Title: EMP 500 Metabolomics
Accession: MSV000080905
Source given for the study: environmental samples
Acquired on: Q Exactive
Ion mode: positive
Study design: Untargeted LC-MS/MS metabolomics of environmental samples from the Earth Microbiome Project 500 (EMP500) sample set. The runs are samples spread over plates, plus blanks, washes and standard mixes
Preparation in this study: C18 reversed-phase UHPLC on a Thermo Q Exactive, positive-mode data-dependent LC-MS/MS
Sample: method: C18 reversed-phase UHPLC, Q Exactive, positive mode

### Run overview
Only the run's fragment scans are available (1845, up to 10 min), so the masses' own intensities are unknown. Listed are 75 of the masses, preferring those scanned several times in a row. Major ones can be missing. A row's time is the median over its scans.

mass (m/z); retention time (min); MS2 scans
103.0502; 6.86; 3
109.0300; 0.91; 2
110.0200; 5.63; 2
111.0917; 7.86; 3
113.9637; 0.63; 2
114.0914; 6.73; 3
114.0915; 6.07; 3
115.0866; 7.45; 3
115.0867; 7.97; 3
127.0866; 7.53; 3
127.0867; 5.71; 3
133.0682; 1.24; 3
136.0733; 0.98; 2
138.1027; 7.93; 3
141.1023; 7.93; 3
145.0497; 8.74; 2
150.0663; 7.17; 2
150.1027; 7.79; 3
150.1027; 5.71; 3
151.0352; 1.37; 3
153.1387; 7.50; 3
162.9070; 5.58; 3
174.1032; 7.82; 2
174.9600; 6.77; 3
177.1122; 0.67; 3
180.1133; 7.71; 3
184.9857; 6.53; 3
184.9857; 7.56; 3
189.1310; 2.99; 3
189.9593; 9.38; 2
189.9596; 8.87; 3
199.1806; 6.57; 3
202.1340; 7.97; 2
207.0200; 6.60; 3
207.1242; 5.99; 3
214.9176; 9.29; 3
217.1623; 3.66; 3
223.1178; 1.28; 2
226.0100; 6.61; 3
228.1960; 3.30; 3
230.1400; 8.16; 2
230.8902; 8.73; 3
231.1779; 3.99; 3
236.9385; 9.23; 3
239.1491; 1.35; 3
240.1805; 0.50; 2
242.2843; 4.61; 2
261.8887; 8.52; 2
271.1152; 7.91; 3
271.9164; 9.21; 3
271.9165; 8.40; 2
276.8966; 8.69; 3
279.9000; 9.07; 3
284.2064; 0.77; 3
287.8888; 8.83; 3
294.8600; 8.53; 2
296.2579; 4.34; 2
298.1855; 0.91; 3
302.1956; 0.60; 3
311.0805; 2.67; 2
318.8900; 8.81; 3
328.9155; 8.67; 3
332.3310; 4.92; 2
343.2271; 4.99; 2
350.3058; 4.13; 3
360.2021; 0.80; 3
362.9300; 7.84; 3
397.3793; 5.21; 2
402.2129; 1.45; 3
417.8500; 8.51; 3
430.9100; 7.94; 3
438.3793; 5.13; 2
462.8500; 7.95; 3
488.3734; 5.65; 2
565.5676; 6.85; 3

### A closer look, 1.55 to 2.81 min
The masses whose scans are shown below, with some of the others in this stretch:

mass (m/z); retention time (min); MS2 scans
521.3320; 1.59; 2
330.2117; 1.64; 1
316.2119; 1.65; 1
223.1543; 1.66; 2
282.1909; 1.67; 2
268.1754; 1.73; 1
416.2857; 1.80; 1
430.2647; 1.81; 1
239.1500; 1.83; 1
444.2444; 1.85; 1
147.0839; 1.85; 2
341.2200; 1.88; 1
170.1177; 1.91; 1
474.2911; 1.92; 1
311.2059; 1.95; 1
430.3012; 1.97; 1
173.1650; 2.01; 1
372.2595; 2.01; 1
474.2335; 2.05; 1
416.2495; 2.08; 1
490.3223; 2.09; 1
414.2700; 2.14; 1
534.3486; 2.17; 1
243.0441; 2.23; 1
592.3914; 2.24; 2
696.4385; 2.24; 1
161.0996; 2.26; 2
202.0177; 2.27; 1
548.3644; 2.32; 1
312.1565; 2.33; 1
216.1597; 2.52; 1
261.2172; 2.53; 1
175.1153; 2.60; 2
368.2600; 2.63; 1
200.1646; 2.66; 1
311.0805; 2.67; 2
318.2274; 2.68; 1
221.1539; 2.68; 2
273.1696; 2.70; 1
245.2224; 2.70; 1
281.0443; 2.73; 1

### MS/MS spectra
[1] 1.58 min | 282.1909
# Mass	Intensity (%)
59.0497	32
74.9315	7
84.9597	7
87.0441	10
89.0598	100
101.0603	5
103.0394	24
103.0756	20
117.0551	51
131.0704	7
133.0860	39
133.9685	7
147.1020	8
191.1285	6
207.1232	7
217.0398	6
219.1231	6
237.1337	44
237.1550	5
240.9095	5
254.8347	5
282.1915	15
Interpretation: Ion C12H28NO6+, likely [M+NH4]+ of C12H24O6; structure open. Likely class: Organooxygen compounds.
Candidates for C12H24O6 [M+NH4]+, with the chance of each:
- 18-Crown-6, C1COCCOCCOCCOCCOCCO1 0.35
- 1,3,6,9,12,15-hexaoxacyclooctadecane, C1COCCOCCOCCOCCOCOC1 0.10
- not listed 0.55
Fragment ions:
- 59.0497 C3H7O+
- 87.0441 C4H7O2+
- 89.0598 C4H9O2+
- 101.0603 C5H9O2+
- 103.0394 C4H7O3+
- 103.0756 C5H11O2+
- 117.0551 C5H9O3+
- 131.0704 C6H11O3+
- 133.0860 C6H13O3+
- 147.1020 C7H15O3+
- 191.1285 C9H19O4+
- 207.1232 C9H19O5+
- 219.1231 C10H19O5+
- 237.1337 C10H21O6+
- 282.1915 C12H28NO6+ precursor

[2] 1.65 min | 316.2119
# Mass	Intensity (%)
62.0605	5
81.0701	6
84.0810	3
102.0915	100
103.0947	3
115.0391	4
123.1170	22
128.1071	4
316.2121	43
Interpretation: Ion C16H30NO5+, likely [M+H]+ of C16H29NO5; structure open. Likely class: Fatty Acyls.
Candidates for C16H29NO5 [M+H]+, with the chance of each:
- COC(=O)CCC(=O)OCCN1C(C)(C)CC(O)CC1(C)C 0.11
- CC1(C)CC(OC(=O)CCCC(=O)O)CC(C)(C)N1CCO (in silico) 0.03
- COC(=O)CCC(=O)OC1CC(C)(C)N(CCO)C(C)(C)C1 (in silico) 0.03
- not listed 0.83
Fragment ions:
- 62.0605 C2H8NO+
- 81.0701 C6H9+
- 102.0915 C5H12NO+
- 123.1170 C9H15+
- 316.2121 C16H30NO5+ precursor

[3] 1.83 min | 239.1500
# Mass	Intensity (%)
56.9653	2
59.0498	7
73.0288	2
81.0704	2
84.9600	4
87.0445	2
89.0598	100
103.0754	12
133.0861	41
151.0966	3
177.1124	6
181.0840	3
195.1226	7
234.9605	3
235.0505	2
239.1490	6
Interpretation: [M+H]+ of C10H22O6; probably pentaethylene glycol, OCCOCCOCCOCCOCCO or a near isomer. Likely class: Organooxygen compounds.
Candidates for C10H22O6 [M+H]+, with the chance of each:
- pentaethylene glycol, OCCOCCOCCOCCOCCO 0.43
- not listed 0.57
Fragment ions:
- 59.0498 C3H7O+
- 89.0598 C4H9O2+
- 103.0754 C5H11O2+
- 133.0861 C6H13O3+
- 177.1124 C8H17O4+
- 195.1226 C8H19O5+
- 239.1490 C10H23O6+ precursor

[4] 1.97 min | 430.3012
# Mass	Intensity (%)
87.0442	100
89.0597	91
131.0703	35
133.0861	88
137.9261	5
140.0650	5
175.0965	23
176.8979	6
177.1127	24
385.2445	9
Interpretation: Ion C19H44NO9+, likely [M+NH4]+ of C19H40O9; structure open. Likely class: Organooxygen compounds.
Candidates for C19H40O9 [M+NH4]+, with the chance of each:
- CC(CO)OCC(C)OCC(C)OCCOCCOCCOCCOCCO (in silico) 0.15
- CCCOCCOCCOCCOCCOCCOCCOCCOCCO 0.07
- CC(C)OCCOCCOCCOCCOCCOCCOCCOCCO 0.04
- CC(O)COC(C)COC(C)COCCOCCOCCOCCOCCO (in silico) 0.03
- not listed 0.71
Fragment ions:
- 87.0442 C4H7O2+
- 89.0597 C4H9O2+
- 131.0703 C6H11O3+
- 133.0861 C6H13O3+
- 175.0965 C8H15O4+
- 177.1127 C8H17O4+
- 385.2445 C17H37O9+

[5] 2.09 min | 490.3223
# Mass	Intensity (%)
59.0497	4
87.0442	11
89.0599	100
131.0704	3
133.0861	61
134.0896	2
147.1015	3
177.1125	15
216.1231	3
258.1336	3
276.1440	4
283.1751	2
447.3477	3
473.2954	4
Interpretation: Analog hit: undecaethylene glycol | OCCOCCOCCOCCOCCOCCOCCOCCOCCOCCOCCO | [M+NH4]+ | delta -30.0106 | -CH2O. Formula C21H44O11, [M+NH4]+. The scaffold is a hypothesis.
Fragment ions:
- 59.0497 C3H7O+
- 87.0442 C4H7O2+
- 89.0599 C4H9O2+
- 131.0704 C6H11O3+
- 133.0861 C6H13O3+
- 147.1015 C7H15O3+
- 177.1125 C8H17O4+
- 473.2954 C21H45O11+

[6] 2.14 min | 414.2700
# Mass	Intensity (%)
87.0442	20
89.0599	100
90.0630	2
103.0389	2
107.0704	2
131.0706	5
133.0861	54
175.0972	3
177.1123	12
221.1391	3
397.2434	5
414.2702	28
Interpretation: The ion is C18H40NO9+. Likely class: Organooxygen compounds.
Candidates, with the chance of each:
- C=COCCOCCOCCOCCOCCOCCOCCOCCO as [M+NH4]+ 0.45
- NCCOCCOCCOCCOCCOCCOCCOCCOCCO as [M+H]+ 0.21
- CCCC(=O)OCCOCCOCCOCCOCCOCCOCCO as [M+NH4]+ 0.04
- not listed 0.30
Fragment ions:
- 87.0442 C4H7O2+
- 89.0599 C4H9O2+
- 131.0706 C6H11O3+
- 133.0861 C6H13O3+
- 177.1123 C8H17O4+
- 397.2434 C18H37O9+
- 414.2702 C18H40NO9+ precursor

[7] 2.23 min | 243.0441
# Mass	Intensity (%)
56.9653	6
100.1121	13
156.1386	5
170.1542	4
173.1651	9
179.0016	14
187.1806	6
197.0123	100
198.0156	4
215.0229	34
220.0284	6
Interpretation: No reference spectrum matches. No formula scored well.

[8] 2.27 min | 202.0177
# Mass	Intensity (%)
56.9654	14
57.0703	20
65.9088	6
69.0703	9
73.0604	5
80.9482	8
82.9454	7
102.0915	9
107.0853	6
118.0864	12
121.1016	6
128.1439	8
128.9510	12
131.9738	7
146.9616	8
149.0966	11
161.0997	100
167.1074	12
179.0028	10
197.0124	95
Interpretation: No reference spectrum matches. No formula scored well.

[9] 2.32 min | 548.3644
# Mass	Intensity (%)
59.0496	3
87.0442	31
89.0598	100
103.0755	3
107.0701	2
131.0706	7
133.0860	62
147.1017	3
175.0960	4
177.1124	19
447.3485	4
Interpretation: Ion C24H54NO12+, likely [M+NH4]+ of C24H50O12; structure open. Likely class: Organooxygen compounds.
Candidates for C24H50O12 [M+NH4]+, with the chance of each:
- CCOCCOCCOCCOCCOCCOCCOCCOCCOCCOCCOCCO (in silico) 0.13
- not listed 0.87
Fragment ions:
- 87.0442 C4H7O2+
- 89.0598 C4H9O2+
- 131.0706 C6H11O3+
- 133.0860 C6H13O3+
- 177.1124 C8H17O4+

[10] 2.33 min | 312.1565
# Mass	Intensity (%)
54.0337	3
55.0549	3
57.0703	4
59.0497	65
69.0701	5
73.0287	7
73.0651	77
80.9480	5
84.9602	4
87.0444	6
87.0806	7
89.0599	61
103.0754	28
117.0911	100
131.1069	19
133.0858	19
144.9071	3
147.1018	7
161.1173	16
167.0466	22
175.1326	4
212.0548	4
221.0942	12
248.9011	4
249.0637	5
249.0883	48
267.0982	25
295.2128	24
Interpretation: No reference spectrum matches. No formula scored well. Losses from the precursor: C2H7N to 267.0982, C3H9NO2 to 221.0942. Low-mass fragments fit 161.1173 C8H17O3+, 147.1018 C7H15O3+, 131.1069 C7H15O2+, 117.0911 C6H13O2+, 103.0754 C5H11O2+, 89.0599 C4H9O2+, 87.0806 C5H11O+, 87.0444 C4H7O2+, 73.0651 C4H9O+, 73.0287 C3H5O2+, 69.0701 C5H9+, 59.0497 C3H7O+. Often a marker: 89.0599 (polyethylene glycol unit); isomers are possible.

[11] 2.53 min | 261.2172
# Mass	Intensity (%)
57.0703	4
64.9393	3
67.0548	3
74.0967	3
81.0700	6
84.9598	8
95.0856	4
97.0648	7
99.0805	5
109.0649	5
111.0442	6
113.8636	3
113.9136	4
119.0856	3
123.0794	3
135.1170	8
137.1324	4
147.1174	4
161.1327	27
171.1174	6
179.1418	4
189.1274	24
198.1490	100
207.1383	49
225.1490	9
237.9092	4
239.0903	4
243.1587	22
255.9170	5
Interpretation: Ion formula probably C13H29N2O3+. This ion alone may not settle the call.
Fragment ions:
- 57.0703 C4H9+
- 81.0700 C6H9+
- 95.0856 C7H11+
- 97.0648 C6H9O+
- 99.0805 C6H11O+
- 109.0649 C7H9O+
- 111.0442 C6H7O2+
- 135.1170 C10H15+
- 147.1174 C11H15+
- 161.1327 C12H17+
- 198.1490 C11H20NO2+

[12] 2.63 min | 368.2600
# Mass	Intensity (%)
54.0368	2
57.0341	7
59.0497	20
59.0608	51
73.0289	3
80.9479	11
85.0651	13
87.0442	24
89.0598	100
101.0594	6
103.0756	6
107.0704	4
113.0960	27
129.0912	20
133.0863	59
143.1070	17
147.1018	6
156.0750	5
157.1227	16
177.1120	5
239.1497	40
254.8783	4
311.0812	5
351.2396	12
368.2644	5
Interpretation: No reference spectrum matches. No formula scored well. Low-mass fragments fit 157.1227 C9H17O2+, 147.1018 C7H15O3+, 143.1070 C8H15O2+, 133.0863 C6H13O3+, 129.0912 C7H13O2+, 103.0756 C5H11O2+, 89.0598 C4H9O2+, 87.0442 C4H7O2+, 85.0651 C5H9O+, 59.0608 C2H7N2+, 59.0497 C3H7O+, 57.0341 C3H5O+. Often a marker: 133.0863 (polyethylene glycol unit), 89.0598 (polyethylene glycol unit); isomers are possible.

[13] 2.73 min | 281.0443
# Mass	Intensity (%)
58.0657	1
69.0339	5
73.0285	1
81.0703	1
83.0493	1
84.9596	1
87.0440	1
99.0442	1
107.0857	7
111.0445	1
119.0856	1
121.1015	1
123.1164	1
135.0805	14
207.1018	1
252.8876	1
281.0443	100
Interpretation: Ion formula probably C16H9O5+. May be an in-source fragment.

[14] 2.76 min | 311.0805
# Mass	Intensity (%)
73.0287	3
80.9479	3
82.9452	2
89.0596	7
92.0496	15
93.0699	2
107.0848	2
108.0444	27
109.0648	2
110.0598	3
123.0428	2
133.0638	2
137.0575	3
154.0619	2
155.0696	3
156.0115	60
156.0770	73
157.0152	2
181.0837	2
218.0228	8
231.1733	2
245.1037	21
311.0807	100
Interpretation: Sulfadimethoxine, C12H14N4O4S, [M+H]+, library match (level 2). SMILES COc1cc(NS(=O)(=O)c2ccc(N)cc2)nc(OC)n1 Ambiguous: Sulfadoxine (COc1ncnc(NS(=O)(=O)c2ccc(N)cc2)c1OC) fits too. (Benzenoids / Benzene and substituted derivatives).
Fragment ions:
- 92.0496 C6H6N+
- 108.0444 C6H6NO+
- 110.0598 C6H8NO+
- 154.0619 C6H8N3O2+
- 155.0696 C8H11O3+
- 156.0115 C6H6NO2S+
- 156.0770 C6H10N3O2+
- 218.0228 C6H8N3O4S+
- 245.1037 C12H13N4O2+
- 311.0807 C12H15N4O4S+ precursor

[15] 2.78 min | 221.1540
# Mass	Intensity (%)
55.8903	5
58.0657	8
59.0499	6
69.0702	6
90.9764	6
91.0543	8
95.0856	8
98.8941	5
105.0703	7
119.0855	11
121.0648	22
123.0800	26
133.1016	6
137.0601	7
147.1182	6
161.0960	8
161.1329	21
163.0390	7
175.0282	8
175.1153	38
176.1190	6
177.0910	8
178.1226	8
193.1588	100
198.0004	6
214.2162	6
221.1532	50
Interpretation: The ion is C14H21O2+.
Candidates for C14H20O2 [M+H]+, with the chance of each:
- COC=C1CCC2C(C)C(=O)C12C=C(C)C 0.07
- C=C(C)C=CC12OC1(C)C(=O)CCC2(C)C 0.06
- COC=C1CCC2(C)CC(=O)C12C=C(C)C 0.06
- 3,6-ditert-butylcyclohexa-3,5-diene-1,2-dione, CC(C)(C)C1=CC=C(C(C)(C)C)C(=O)C1=O 0.04
- not listed 0.77
Fragment ions:
- 59.0499 C3H7O+
- 69.0702 C5H9+
- 91.0543 C7H7+
- 95.0856 C7H11+
- 105.0703 C8H9+
- 119.0855 C9H11+
- 121.0648 C8H9O+
- 123.0800 C8H11O+
- 133.1016 C10H13+
- 137.0601 C8H9O2+
- 161.0960 C11H13O+
- 161.1329 C12H17+
- 177.0910 C11H13O2+
- 193.1588 C13H21O+
- 221.1532 C14H21O2+ precursor

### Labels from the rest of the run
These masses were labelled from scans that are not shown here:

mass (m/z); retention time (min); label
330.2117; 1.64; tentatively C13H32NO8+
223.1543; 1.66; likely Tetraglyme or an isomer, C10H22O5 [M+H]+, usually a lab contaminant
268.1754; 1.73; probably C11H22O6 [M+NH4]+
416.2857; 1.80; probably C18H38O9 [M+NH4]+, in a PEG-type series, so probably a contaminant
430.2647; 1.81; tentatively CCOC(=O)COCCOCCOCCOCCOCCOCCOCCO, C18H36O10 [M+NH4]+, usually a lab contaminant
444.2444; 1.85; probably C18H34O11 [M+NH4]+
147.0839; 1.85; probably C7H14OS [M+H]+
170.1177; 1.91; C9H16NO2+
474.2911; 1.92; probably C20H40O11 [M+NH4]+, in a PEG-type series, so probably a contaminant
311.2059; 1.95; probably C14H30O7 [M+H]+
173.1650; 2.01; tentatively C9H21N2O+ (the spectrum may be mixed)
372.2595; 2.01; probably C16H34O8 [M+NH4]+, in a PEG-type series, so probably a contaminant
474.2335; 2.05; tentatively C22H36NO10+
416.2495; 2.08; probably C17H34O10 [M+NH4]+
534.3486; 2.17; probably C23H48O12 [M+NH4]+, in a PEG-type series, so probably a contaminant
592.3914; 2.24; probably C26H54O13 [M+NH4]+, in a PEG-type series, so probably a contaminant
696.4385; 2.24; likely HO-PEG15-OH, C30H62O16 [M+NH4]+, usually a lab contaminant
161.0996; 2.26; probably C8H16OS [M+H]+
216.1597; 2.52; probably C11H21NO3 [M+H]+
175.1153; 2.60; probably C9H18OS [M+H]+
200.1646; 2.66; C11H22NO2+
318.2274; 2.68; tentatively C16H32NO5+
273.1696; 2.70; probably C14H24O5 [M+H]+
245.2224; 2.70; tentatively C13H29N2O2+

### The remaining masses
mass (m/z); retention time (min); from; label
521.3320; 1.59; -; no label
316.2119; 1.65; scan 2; probably C16H29NO5 [M+H]+
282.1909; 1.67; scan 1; probably C12H24O6 [M+NH4]+
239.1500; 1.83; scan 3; likely pentaethylene glycol or an isomer, C10H22O6 [M+H]+, usually a lab contaminant
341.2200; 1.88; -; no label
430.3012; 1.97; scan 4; probably C19H40O9 [M+NH4]+, in a PEG-type series, so probably a contaminant
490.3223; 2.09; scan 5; probably C21H44O11 [M+NH4]+, in a PEG-type series, so probably a contaminant
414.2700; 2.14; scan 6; C18H40NO9+
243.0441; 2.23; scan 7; no label
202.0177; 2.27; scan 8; no label
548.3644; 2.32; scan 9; probably C24H50O12 [M+NH4]+, in a PEG-type series, so probably a contaminant
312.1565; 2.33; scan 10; no label
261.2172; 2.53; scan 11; tentatively C13H29N2O3+
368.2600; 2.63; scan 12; no label
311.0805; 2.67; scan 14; putatively Sulfadimethoxine or an isomer, C12H14N4O4S [M+H]+, often an added standard
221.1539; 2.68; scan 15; C14H21O2+
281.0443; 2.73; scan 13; tentatively C16H9O5+